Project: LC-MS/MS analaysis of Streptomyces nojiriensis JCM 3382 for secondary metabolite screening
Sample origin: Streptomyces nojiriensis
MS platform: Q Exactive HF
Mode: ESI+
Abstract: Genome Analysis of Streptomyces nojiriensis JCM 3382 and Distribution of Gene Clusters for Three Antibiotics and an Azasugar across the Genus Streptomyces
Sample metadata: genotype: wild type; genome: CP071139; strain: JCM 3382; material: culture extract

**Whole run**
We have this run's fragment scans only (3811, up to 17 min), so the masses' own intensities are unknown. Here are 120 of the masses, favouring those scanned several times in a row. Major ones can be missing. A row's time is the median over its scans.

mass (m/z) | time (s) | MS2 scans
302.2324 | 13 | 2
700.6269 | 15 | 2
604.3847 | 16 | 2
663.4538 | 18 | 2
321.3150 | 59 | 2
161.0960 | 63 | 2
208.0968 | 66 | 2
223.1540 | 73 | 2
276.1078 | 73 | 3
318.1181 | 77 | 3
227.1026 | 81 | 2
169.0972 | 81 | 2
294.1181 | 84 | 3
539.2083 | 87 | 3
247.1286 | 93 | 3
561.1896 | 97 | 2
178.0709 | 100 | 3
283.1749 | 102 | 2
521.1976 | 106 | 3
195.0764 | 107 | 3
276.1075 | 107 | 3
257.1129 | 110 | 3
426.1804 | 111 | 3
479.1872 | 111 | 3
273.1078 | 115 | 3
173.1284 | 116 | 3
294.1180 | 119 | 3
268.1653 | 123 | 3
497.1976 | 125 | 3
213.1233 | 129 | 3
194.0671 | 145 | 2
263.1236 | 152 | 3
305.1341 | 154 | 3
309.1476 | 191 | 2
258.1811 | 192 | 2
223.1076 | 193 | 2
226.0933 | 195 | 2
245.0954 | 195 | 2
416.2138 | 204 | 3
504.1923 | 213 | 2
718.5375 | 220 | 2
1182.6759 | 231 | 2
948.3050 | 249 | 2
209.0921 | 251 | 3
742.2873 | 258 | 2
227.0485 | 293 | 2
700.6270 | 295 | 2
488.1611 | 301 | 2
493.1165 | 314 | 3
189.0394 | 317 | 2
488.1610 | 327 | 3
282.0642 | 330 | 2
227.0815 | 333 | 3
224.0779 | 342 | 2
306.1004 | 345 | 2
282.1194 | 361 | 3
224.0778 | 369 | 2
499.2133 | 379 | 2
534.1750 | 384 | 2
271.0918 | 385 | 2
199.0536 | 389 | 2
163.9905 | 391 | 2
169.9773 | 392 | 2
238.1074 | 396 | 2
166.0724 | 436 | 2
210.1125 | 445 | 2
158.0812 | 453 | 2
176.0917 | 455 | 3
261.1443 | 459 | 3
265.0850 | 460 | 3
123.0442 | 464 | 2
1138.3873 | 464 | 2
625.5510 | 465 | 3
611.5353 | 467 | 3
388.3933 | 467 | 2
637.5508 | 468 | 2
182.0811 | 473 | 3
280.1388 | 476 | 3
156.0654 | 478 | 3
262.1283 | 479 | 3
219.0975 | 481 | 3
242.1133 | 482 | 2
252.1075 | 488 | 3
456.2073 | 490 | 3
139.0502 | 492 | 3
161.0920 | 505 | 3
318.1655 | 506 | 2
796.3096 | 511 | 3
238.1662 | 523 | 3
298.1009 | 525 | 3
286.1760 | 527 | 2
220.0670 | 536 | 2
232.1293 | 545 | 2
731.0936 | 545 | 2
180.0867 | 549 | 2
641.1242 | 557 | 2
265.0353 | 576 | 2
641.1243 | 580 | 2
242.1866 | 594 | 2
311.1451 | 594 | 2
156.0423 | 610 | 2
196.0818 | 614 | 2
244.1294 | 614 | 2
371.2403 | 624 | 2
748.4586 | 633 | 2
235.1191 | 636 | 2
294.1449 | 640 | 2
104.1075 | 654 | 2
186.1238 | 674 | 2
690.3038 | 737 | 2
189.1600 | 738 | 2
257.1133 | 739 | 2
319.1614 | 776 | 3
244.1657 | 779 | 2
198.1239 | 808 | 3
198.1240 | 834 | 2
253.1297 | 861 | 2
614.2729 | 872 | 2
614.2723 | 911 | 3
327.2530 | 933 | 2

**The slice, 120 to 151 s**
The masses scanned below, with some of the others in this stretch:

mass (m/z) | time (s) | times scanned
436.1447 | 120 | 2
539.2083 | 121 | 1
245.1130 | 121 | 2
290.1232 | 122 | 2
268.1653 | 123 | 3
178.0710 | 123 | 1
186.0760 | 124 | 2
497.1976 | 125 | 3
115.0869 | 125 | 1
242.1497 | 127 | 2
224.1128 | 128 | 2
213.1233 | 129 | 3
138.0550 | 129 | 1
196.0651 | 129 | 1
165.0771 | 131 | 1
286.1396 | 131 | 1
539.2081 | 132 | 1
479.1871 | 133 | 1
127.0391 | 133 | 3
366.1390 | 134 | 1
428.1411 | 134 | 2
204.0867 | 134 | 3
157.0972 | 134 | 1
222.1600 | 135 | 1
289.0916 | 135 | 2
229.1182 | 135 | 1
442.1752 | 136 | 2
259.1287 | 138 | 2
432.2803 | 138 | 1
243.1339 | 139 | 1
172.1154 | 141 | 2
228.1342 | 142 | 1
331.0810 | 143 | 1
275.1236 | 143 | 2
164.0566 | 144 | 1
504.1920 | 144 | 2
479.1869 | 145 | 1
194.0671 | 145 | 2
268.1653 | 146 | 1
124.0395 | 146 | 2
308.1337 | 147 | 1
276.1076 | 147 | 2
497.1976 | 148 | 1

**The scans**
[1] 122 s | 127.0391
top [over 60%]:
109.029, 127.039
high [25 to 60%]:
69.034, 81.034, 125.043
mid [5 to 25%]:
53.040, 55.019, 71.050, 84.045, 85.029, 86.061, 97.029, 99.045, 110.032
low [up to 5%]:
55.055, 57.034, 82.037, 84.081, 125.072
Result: The ion is C6H7O3+. Estimated probability 1.00.
Fragment ions:
  53.040: C4H5+
  55.019: C3H3O+
  69.034: C4H5O+
  71.050: C4H7O+
  81.034: C5H5O+
  85.029: C4H5O2+
  97.029: C5H5O2+
  99.045: C5H7O2+
  109.029: C6H5O2+
  127.039: precursor

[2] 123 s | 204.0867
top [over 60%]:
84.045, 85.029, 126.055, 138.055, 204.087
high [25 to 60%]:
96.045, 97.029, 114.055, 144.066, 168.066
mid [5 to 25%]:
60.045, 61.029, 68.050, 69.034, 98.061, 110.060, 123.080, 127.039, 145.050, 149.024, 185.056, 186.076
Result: The ion is C8H14NO5+. Estimated probability 1.00.
Fragment ions:
  60.045: C2H6NO+
  61.029: C2H5O2+
  68.050: C4H6N+
  69.034: C4H5O+
  84.045: C4H6NO+
  85.029: C4H5O2+
  96.045: C5H6NO+
  97.029: C5H5O2+
  98.061: C5H8NO+
  110.060: C6H8NO+
  114.055: C5H8NO2+
  126.055: C6H8NO2+
  127.039: C6H7O3+
  138.055: C7H8NO2+
  144.066: C6H10NO3+
  145.050: C6H9O4+
  168.066: C8H10NO3+
  186.076: C8H12NO4+
  204.087: precursor

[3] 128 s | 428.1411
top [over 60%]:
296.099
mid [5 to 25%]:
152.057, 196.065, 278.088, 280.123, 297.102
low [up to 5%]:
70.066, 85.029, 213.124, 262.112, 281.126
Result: C16H22N5O9+; most likely C16H21N5O9 as [M+H]+. No structure assigned. Estimated probability 0.84.
Fragment ions:
  278.088: C10H16NO8+

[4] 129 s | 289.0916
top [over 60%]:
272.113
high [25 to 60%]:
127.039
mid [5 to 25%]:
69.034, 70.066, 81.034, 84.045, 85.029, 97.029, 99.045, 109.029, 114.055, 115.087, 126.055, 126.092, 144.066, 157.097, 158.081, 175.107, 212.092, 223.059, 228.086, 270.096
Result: Losses from the precursor: C6H10O5 to 127.039, C6H12O6 to 109.029. Fragments with one fitting formula: 158.081 C7H12NO3+, 157.097 C7H13N2O2+, 144.066 C6H10NO3+, 127.039 C6H7O3+, 126.092 C7H12NO+, 126.055 C6H8NO2+, 115.087 C5H11N2O+, 114.055 C5H8NO2+, 109.029 C6H5O2+, 99.045 C5H7O2+, 97.029 C5H5O2+, 85.029 C4H5O2+, 84.045 C4H6NO+, 81.034 C5H5O+.

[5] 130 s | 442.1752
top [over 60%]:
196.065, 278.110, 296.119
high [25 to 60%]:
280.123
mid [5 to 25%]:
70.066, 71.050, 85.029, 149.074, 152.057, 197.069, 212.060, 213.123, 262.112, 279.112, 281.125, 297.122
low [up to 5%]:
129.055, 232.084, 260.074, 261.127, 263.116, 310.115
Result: Losses from the precursor: C6H10O4 to 296.119, C6H10O5 to 280.123, C6H12O6 to 262.112. Fragments with one fitting formula: 85.029 C4H5O2+.

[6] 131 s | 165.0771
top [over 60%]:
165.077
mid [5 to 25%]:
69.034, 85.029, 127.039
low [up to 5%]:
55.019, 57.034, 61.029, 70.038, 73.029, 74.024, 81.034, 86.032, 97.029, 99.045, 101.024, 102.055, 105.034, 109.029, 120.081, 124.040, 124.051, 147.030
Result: Fragments with one fitting formula: 124.051 C5H6N3O+, 124.040 C6H6NO2+, 99.045 C5H7O2+, 97.029 C5H5O2+.

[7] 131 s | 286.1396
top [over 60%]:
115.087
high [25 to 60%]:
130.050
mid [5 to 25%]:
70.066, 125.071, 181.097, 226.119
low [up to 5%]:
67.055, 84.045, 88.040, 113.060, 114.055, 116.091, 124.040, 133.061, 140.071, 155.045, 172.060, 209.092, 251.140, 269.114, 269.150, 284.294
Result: C12H20N3O5+; most likely C12H19N3O5 as [M+H]+. No structure assigned. Estimated probability 0.96. Likely class: Carboxylic acids and derivatives.
Fragment ions:
  67.055: C5H7+
  70.066: C4H8N+
  84.045: C4H6NO+
  115.087: C5H11N2O+
  125.071: C6H9N2O+
  130.050: C5H8NO3+
  181.097: C9H13N2O2+
  226.119: C10H16N3O3+
Structure candidates for C12H19N3O5 [M+H]+, most likely first:
  CC(=O)NC(CCC(=O)NC1CCCNC1=O)C(=O)O (in silico) 0.16
  other 0.84

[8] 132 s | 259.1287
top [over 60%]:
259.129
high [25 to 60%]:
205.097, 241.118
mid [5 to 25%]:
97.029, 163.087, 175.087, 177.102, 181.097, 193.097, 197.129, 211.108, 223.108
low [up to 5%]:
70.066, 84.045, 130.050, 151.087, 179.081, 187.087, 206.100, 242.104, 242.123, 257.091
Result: C11H19N2O5+; most likely C11H18N2O5 as [M+H]+. No structure assigned. Estimated probability 0.97.
Fragment ions:
  70.066: C4H8N+
  84.045: C4H6NO+
  97.029: C5H5O2+
  130.050: C5H8NO3+
  151.087: C8H11N2O+
  163.087: C9H11N2O+
  175.087: C10H11N2O+
  177.102: C10H13N2O+
  181.097: C9H13N2O2+
  187.087: C11H11N2O+
  193.097: C10H13N2O2+
  197.129: C10H17N2O2+
  205.097: C11H13N2O2+
  211.108: C10H15N2O3+
  223.108: C11H15N2O3+
  241.118: C11H17N2O4+
  242.104: C11H16NO5+
  259.129: precursor

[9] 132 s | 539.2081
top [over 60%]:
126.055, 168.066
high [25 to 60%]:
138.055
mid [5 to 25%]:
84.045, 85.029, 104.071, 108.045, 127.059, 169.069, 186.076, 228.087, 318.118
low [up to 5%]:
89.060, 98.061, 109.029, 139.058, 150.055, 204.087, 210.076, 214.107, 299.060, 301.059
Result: C21H35N2O14+; most likely C21H34N2O14 as [M+H]+. No structure assigned. Estimated probability 0.96. Likely class: Organooxygen compounds.
Fragment ions:
  84.045: C4H6NO+
  85.029: C4H5O2+
  98.061: C5H8NO+
  104.071: C4H10NO2+
  108.045: C6H6NO+
  109.029: C6H5O2+
  126.055: C6H8NO2+
  138.055: C7H8NO2+
  168.066: C8H10NO3+
  186.076: C8H12NO4+
  204.087: C8H14NO5+
  210.076: C10H12NO4+
  214.107: C10H16NO4+
  228.087: C10H14NO5+
  318.118: C13H20NO8+
Structure candidates for C21H34N2O14 [M+H]+, most likely first:
  (DAG)(NAM)-None, CC(=O)NC1C(OC2C(CO)OC(O)C(NC(C)=O)C2OC(C)C(=O)O)OC(COC(C)=O)C(O)C1O 0.12
  CC(=O)NC1C(O)OC(CO)C(OC2OC(COC(C)=O)C(O)C(OC(C)C(=O)O)C2NC(C)=O)C1O (in silico) 0.08
  (NAG)(DAM)-None, CC(=O)NC1C(OC2C(COC(C)=O)OC(O)C(NC(C)=O)C2OC(C)C(=O)O)OC(CO)C(O)C1O 0.05
  other 0.75

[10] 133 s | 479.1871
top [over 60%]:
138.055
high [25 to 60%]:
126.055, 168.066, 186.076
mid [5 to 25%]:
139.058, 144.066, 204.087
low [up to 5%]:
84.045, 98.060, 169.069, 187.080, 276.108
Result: [M+H-H2O]+ of C19H32N2O13; probably (NAG)(NAM)-None, CC(=O)NC1C(OC2C(CO)OC(O)C(NC(C)=O)C2OC(C)C(=O)O)OC(CO)C(O)C1O or a near isomer. Estimated probability 0.82. Likely class: Organooxygen compounds.
Fragment ions:
  126.055: C6H8NO2+
  138.055: C7H8NO2+
  144.066: C6H10NO3+
  168.066: C8H10NO3+
  186.076: C8H12NO4+
  204.087: C8H14NO5+
  276.108: C11H18NO7+
Structure candidates, most likely first:
  (NAG)(NAM)-None, CC(=O)NC1C(OC2C(CO)OC(O)C(NC(C)=O)C2OC(C)C(=O)O)OC(CO)C(O)C1O as [M+H-H2O]+ 0.48
  (NAG)(anNAM)-None, CC(=O)NC1C(OC2C3COC(O3)C(NC(C)=O)C2OC(C)C(=O)O)OC(CO)C(O)C1O as [M+H]+ 0.07
  beta-MurNAc-(1->4)-GlcpNAc, CC(=O)NC1C(O)OC(CO)C(OC2OC(CO)C(O)C(OC(C)C(=O)O)C2NC(C)=O)C1O as [M+H-H2O]+ 0.07
  CC(=O)NC1C(OC(=O)C(C)OC2C(O)C(CO)OC(O)C2NC(C)=O)OC(CO)C(O)C1O as [M+H-H2O]+ 0.03
  other 0.35

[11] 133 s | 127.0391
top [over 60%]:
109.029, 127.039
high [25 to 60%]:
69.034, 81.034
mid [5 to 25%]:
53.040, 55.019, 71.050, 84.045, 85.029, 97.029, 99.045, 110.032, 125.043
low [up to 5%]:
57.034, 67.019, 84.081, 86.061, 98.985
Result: The ion is C6H7O3+. Estimated probability 1.00.
Fragment ions:
  53.040: C4H5+
  55.019: C3H3O+
  69.034: C4H5O+
  71.050: C4H7O+
  81.034: C5H5O+
  85.029: C4H5O2+
  97.029: C5H5O2+
  99.045: C5H7O2+
  109.029: C6H5O2+
  127.039: precursor

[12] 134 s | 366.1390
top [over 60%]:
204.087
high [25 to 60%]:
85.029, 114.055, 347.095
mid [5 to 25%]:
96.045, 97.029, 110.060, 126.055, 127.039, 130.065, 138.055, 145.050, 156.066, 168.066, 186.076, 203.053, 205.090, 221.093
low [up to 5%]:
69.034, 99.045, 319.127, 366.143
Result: The ion is C14H24NO10+. Estimated probability 1.00.
Fragment ions:
  69.034: C4H5O+
  85.029: C4H5O2+
  96.045: C5H6NO+
  97.029: C5H5O2+
  99.045: C5H7O2+
  110.060: C6H8NO+
  114.055: C5H8NO2+
  126.055: C6H8NO2+
  127.039: C6H7O3+
  130.065: C9H8N+
  138.055: C7H8NO2+
  145.050: C6H9O4+
  156.066: C7H10NO3+
  168.066: C8H10NO3+
  186.076: C8H12NO4+
  204.087: C8H14NO5+
  366.143: precursor

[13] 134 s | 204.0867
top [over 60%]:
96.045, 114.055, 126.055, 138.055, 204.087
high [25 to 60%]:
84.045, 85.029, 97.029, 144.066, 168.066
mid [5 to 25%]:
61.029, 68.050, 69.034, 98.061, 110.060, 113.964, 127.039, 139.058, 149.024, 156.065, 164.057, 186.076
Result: The ion is C8H14NO5+. Estimated probability 1.00. Likely class: Organooxygen compounds.
Fragment ions:
  61.029: C2H5O2+
  68.050: C4H6N+
  69.034: C4H5O+
  84.045: C4H6NO+
  85.029: C4H5O2+
  96.045: C5H6NO+
  97.029: C5H5O2+
  98.061: C5H8NO+
  110.060: C6H8NO+
  114.055: C5H8NO2+
  126.055: C6H8NO2+
  127.039: C6H7O3+
  138.055: C7H8NO2+
  144.066: C6H10NO3+
  156.065: C7H10NO3+
  164.057: C5H10NO5+
  168.066: C8H10NO3+
  186.076: C8H12NO4+
  204.087: precursor

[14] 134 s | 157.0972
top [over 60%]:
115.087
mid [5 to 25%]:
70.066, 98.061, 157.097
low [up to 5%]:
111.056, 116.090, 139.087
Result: C7H13N2O2+; most likely C7H12N2O2 as [M+H]+. No structure assigned. Estimated probability 0.83.
Fragment ions:
  70.066: C4H8N+
  98.061: C5H8NO+
  115.087: C5H11N2O+
  139.087: C7H11N2O+
  157.097: precursor
Structure candidates for C7H12N2O2 [M+H]+, most likely first:
  CC(=O)NC1CCCNC1=O 0.23
  other 0.77

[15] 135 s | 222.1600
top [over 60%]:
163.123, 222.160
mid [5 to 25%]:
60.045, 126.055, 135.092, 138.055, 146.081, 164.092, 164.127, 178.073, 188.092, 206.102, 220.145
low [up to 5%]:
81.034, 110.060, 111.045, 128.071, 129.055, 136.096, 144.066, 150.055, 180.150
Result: C12H20N3O+; most likely C12H19N3O as [M+H]+. No structure assigned. Estimated probability 0.76.
Fragment ions:
  60.045: C2H6NO+
  81.034: C5H5O+
  135.092: C8H11N2+
  163.123: C10H15N2+
  180.150: C10H18N3+
  222.160: precursor

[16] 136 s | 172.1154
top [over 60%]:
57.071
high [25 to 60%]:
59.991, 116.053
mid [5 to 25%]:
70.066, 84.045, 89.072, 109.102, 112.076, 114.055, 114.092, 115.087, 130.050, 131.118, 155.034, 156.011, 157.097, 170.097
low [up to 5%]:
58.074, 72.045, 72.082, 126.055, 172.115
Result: C9H18NS+; most likely C9H17NS as [M+H]+. No structure assigned. Estimated probability 0.94.
Fragment ions:
  57.071: C4H9+
  59.991: CH2NS+
  70.066: C4H8N+
  72.082: C4H10N+
  109.102: C8H13+
  116.053: C5H10NS+
  172.115: precursor
Structure candidates for C9H17NS [M+H]+, most likely first:
  CC(C)CCCCCN=C=S (in silico) 0.15
  1-isothiocyanato-2,4,4-trimethylpentane, CC(CN=C=S)CC(C)(C)C 0.09
  2-isothiocyanato-2,4,4-trimethylpentane, CC(C)(C)CC(C)(C)N=C=S 0.07
  other 0.69

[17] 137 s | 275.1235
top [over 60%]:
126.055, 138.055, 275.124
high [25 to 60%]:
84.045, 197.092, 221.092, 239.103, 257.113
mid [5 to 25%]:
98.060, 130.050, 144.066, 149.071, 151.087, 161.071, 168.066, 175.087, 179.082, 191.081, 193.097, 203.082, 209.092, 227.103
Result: The ion is C11H19N2O6+. Estimated probability 0.99.
Fragment ions:
  84.045: C4H6NO+
  98.060: C5H8NO+
  126.055: C6H8NO2+
  130.050: C5H8NO3+
  138.055: C7H8NO2+
  144.066: C6H10NO3+
  149.071: C8H9N2O+
  151.087: C8H11N2O+
  161.071: C9H9N2O+
  168.066: C8H10NO3+
  175.087: C10H11N2O+
  179.082: C9H11N2O2+
  191.081: C10H11N2O2+
  193.097: C10H13N2O2+
  197.092: C9H13N2O3+
  203.082: C11H11N2O2+
  209.092: C10H13N2O3+
  221.092: C11H13N2O3+
  227.103: C10H15N2O4+
  239.103: C11H15N2O4+
  257.113: C11H17N2O5+
  275.124: precursor

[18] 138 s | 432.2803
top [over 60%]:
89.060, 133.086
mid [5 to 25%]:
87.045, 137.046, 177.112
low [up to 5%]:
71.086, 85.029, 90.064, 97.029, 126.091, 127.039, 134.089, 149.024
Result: [M+NH4]+ of C18H38O10, probably Nonaethylene glycol, OCCOCCOCCOCCOCCOCCOCCOCCOCCO. Estimated probability 0.85. Likely class: Organooxygen compounds.
Fragment ions:
  85.029: C4H5O2+
  87.045: C4H7O2+
  89.060: C4H9O2+
  127.039: C6H7O3+
  133.086: C6H13O3+
  137.046: C4H9O5+
  177.112: C8H17O4+
Structure candidates for C18H38O10 [M+NH4]+, most likely first:
  Nonaethylene glycol, OCCOCCOCCOCCOCCOCCOCCOCCOCCO 0.85
  other 0.15

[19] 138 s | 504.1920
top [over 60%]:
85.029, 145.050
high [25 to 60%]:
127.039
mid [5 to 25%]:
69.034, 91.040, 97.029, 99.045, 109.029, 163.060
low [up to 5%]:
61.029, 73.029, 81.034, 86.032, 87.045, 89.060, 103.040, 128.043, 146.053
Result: C18H34NO15+; most likely C18H30O15 as [M+NH4]+. No structure assigned. Estimated probability 0.98. Likely class: Organooxygen compounds.
Fragment ions:
  61.029: C2H5O2+
  69.034: C4H5O+
  85.029: C4H5O2+
  91.040: C3H7O3+
  97.029: C5H5O2+
  99.045: C5H7O2+
  109.029: C6H5O2+
  127.039: C6H7O3+
  145.050: C6H9O4+
  163.060: C6H11O5+

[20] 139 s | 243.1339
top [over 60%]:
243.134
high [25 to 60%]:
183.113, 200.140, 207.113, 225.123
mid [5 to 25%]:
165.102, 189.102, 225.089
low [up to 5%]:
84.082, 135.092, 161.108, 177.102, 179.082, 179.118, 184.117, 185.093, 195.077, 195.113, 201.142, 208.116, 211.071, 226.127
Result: C11H19N2O4+; most likely C11H18N2O4 as [M+H]+. No structure assigned. Estimated probability 0.84.
Fragment ions:
  84.082: C5H10N+
  135.092: C8H11N2+
  161.108: C10H13N2+
  165.102: C9H13N2O+
  177.102: C10H13N2O+
  179.082: C9H11N2O2+
  179.118: C10H15N2O+
  183.113: C9H15N2O2+
  185.093: C8H13N2O3+
  189.102: C11H13N2O+
  195.077: C9H11N2O3+
  195.113: C10H15N2O2+
  207.113: C11H15N2O2+
  225.123: C11H17N2O3+
  243.134: precursor
Structure candidates for C11H18N2O4 [M+H]+, most likely first:
  CCCc1cn2c(n1)C(O)C(O)C(O)C2CO 0.16
  other 0.84

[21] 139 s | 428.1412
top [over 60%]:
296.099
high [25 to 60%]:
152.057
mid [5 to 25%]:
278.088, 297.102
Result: C16H22N5O9+; most likely C16H21N5O9 as [M+H]+. No structure assigned. Estimated probability 0.86. Likely class: Purine nucleosides.

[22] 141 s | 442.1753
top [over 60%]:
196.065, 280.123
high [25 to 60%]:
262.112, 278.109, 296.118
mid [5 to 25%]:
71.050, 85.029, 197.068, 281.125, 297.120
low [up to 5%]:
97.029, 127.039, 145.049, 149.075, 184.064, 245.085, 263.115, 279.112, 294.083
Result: Losses from the precursor: C6H10O4 to 296.118, C6H10O5 to 280.123, C6H12O6 to 262.112. Fragments with one fitting formula: 85.029 C4H5O2+.

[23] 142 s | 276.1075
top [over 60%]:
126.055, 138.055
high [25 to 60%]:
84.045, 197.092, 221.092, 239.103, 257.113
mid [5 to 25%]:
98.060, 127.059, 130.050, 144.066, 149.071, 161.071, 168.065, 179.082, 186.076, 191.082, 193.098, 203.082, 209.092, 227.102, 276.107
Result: The ion is C11H18NO7+. Estimated probability 1.00.
Fragment ions:
  84.045: C4H6NO+
  98.060: C5H8NO+
  126.055: C6H8NO2+
  130.050: C5H8NO3+
  138.055: C7H8NO2+
  144.066: C6H10NO3+
  168.065: C8H10NO3+
  186.076: C8H12NO4+
  276.107: precursor
Structure candidates, most likely first:
  N-Acetylmuramic Acid, CC(=O)NC1C(O)OC(CO)C(O)C1OC(C)C(=O)O as [M+H-H2O]+ 0.14
  C=CC(=O)N(C(C)=O)C1C(O)OC(CO)C(O)C1O as [M+H]+ 0.08
  CC(O)=NC1C2OCC(O2)C(O)C1OC(C)C(=O)O as [M+H]+ 0.08
  other 0.70

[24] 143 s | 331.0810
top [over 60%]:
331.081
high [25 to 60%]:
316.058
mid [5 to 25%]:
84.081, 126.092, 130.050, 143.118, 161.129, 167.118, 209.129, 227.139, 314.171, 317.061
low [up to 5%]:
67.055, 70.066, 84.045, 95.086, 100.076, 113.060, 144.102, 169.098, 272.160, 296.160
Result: Fragments with one fitting formula: 169.098 C8H13N2O2+, 167.118 C9H15N2O+, 161.129 C7H17N2O2+, 144.102 C7H14NO2+, 143.118 C7H15N2O+, 130.050 C5H8NO3+, 126.092 C7H12NO+, 113.060 C6H9O2+, 100.076 C5H10NO+, 95.086 C7H11+, 84.081 C5H10N+. Often a marker: 84.081 (lysine or pipecolate immonium); isomers are possible.

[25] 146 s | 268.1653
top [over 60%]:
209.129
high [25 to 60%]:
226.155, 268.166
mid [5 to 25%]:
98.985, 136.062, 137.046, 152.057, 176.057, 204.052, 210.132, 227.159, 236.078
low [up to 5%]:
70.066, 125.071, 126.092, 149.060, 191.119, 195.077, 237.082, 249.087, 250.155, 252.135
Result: Losses from the precursor: C2H2O to 226.155.

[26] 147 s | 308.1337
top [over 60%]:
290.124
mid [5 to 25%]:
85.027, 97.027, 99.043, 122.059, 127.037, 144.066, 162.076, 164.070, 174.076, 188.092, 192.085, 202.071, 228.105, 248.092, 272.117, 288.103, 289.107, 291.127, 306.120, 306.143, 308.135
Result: Losses from the precursor: H2O to 290.124, C6H10O4 to 162.076. Candidate ion formulas, none certain: C12H22NO8+ 0.83. If right, neutral C12H21NO8, [M+H]+. Under C12H22NO8+: peaks explained: 290.124 C12H20NO7+, 202.071 C8H12NO5+, 188.092 C8H14NO4+, 174.076 C7H12NO4+, 164.070 C9H10NO2+, 162.076 C6H12NO4+, 144.066 C6H10NO3+.

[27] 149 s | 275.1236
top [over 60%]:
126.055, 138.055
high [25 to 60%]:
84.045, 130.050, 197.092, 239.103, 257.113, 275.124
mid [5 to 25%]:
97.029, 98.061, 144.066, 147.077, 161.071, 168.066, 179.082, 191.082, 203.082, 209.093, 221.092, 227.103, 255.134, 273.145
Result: The ion is C11H19N2O6+. Estimated probability 0.99.
Fragment ions:
  84.045: C4H6NO+
  97.029: C5H5O2+
  98.061: C5H8NO+
  126.055: C6H8NO2+
  130.050: C5H8NO3+
  138.055: C7H8NO2+
  144.066: C6H10NO3+
  147.077: C5H11N2O3+
  161.071: C9H9N2O+
  168.066: C8H10NO3+
  179.082: C9H11N2O2+
  191.082: C10H11N2O2+
  197.092: C9H13N2O3+
  203.082: C11H11N2O2+
  209.093: C10H13N2O3+
  221.092: C11H13N2O3+
  227.103: C10H15N2O4+
  239.103: C11H15N2O4+
  257.113: C11H17N2O5+
  275.124: precursor

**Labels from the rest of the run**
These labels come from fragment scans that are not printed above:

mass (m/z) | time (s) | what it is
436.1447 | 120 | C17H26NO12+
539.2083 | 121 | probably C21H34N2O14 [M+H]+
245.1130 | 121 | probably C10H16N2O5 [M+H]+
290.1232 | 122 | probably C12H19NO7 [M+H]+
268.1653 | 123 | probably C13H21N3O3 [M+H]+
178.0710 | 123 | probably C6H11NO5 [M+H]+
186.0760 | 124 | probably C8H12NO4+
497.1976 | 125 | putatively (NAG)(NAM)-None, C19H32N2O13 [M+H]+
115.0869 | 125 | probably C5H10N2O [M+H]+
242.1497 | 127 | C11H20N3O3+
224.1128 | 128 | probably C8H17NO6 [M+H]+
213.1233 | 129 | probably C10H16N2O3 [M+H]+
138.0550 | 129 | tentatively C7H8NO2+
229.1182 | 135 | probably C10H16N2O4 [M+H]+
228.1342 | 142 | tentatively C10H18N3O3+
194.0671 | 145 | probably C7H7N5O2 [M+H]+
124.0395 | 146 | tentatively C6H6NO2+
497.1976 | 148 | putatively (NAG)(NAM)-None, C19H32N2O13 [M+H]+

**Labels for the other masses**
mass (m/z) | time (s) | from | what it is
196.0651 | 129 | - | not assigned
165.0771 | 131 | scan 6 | not assigned
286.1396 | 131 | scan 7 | probably C12H19N3O5 [M+H]+
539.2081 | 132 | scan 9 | probably C21H34N2O14 [M+H]+
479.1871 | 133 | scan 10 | likely (NAG)(NAM)-None or an isomer, C19H32N2O13 [M+H-H2O]+
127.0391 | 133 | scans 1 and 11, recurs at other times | C6H7O3+ (perhaps background, or a peak's tail)
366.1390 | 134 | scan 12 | C14H24NO10+
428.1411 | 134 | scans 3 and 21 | probably C16H21N5O9 [M+H]+
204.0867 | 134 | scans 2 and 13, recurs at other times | C8H14NO5+ (perhaps background, or a peak's tail)
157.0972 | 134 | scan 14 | probably C7H12N2O2 [M+H]+
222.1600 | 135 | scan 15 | probably C12H19N3O [M+H]+
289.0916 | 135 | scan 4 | not assigned
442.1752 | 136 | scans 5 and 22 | not assigned
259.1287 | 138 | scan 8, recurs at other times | probably C11H18N2O5 [M+H]+ (perhaps background, or a peak's tail)
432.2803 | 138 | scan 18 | likely Nonaethylene glycol, C18H38O10 [M+NH4]+, usually a lab contaminant
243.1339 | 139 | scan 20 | probably C11H18N2O4 [M+H]+
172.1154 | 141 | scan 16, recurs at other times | probably C9H17NS [M+H]+ (perhaps background, or a peak's tail)
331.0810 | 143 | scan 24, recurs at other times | not assigned (perhaps background, or a peak's tail)
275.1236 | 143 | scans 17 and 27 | C11H19N2O6+
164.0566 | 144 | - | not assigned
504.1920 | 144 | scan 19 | probably C18H30O15 [M+NH4]+
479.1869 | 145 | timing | probably [M+H-H2O]+ of the molecule that gives 497.1976 (putatively (NAG)(NAM)-None)
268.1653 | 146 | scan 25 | not assigned
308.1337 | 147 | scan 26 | not assigned
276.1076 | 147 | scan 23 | C11H18NO7+

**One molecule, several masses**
- At 148 s, 2 masses probably come from one molecule, putatively (NAG)(NAM)-None (C19H32N2O13): 497.1976 [M+H]+ and 479.1869 [M+H-H2O]+.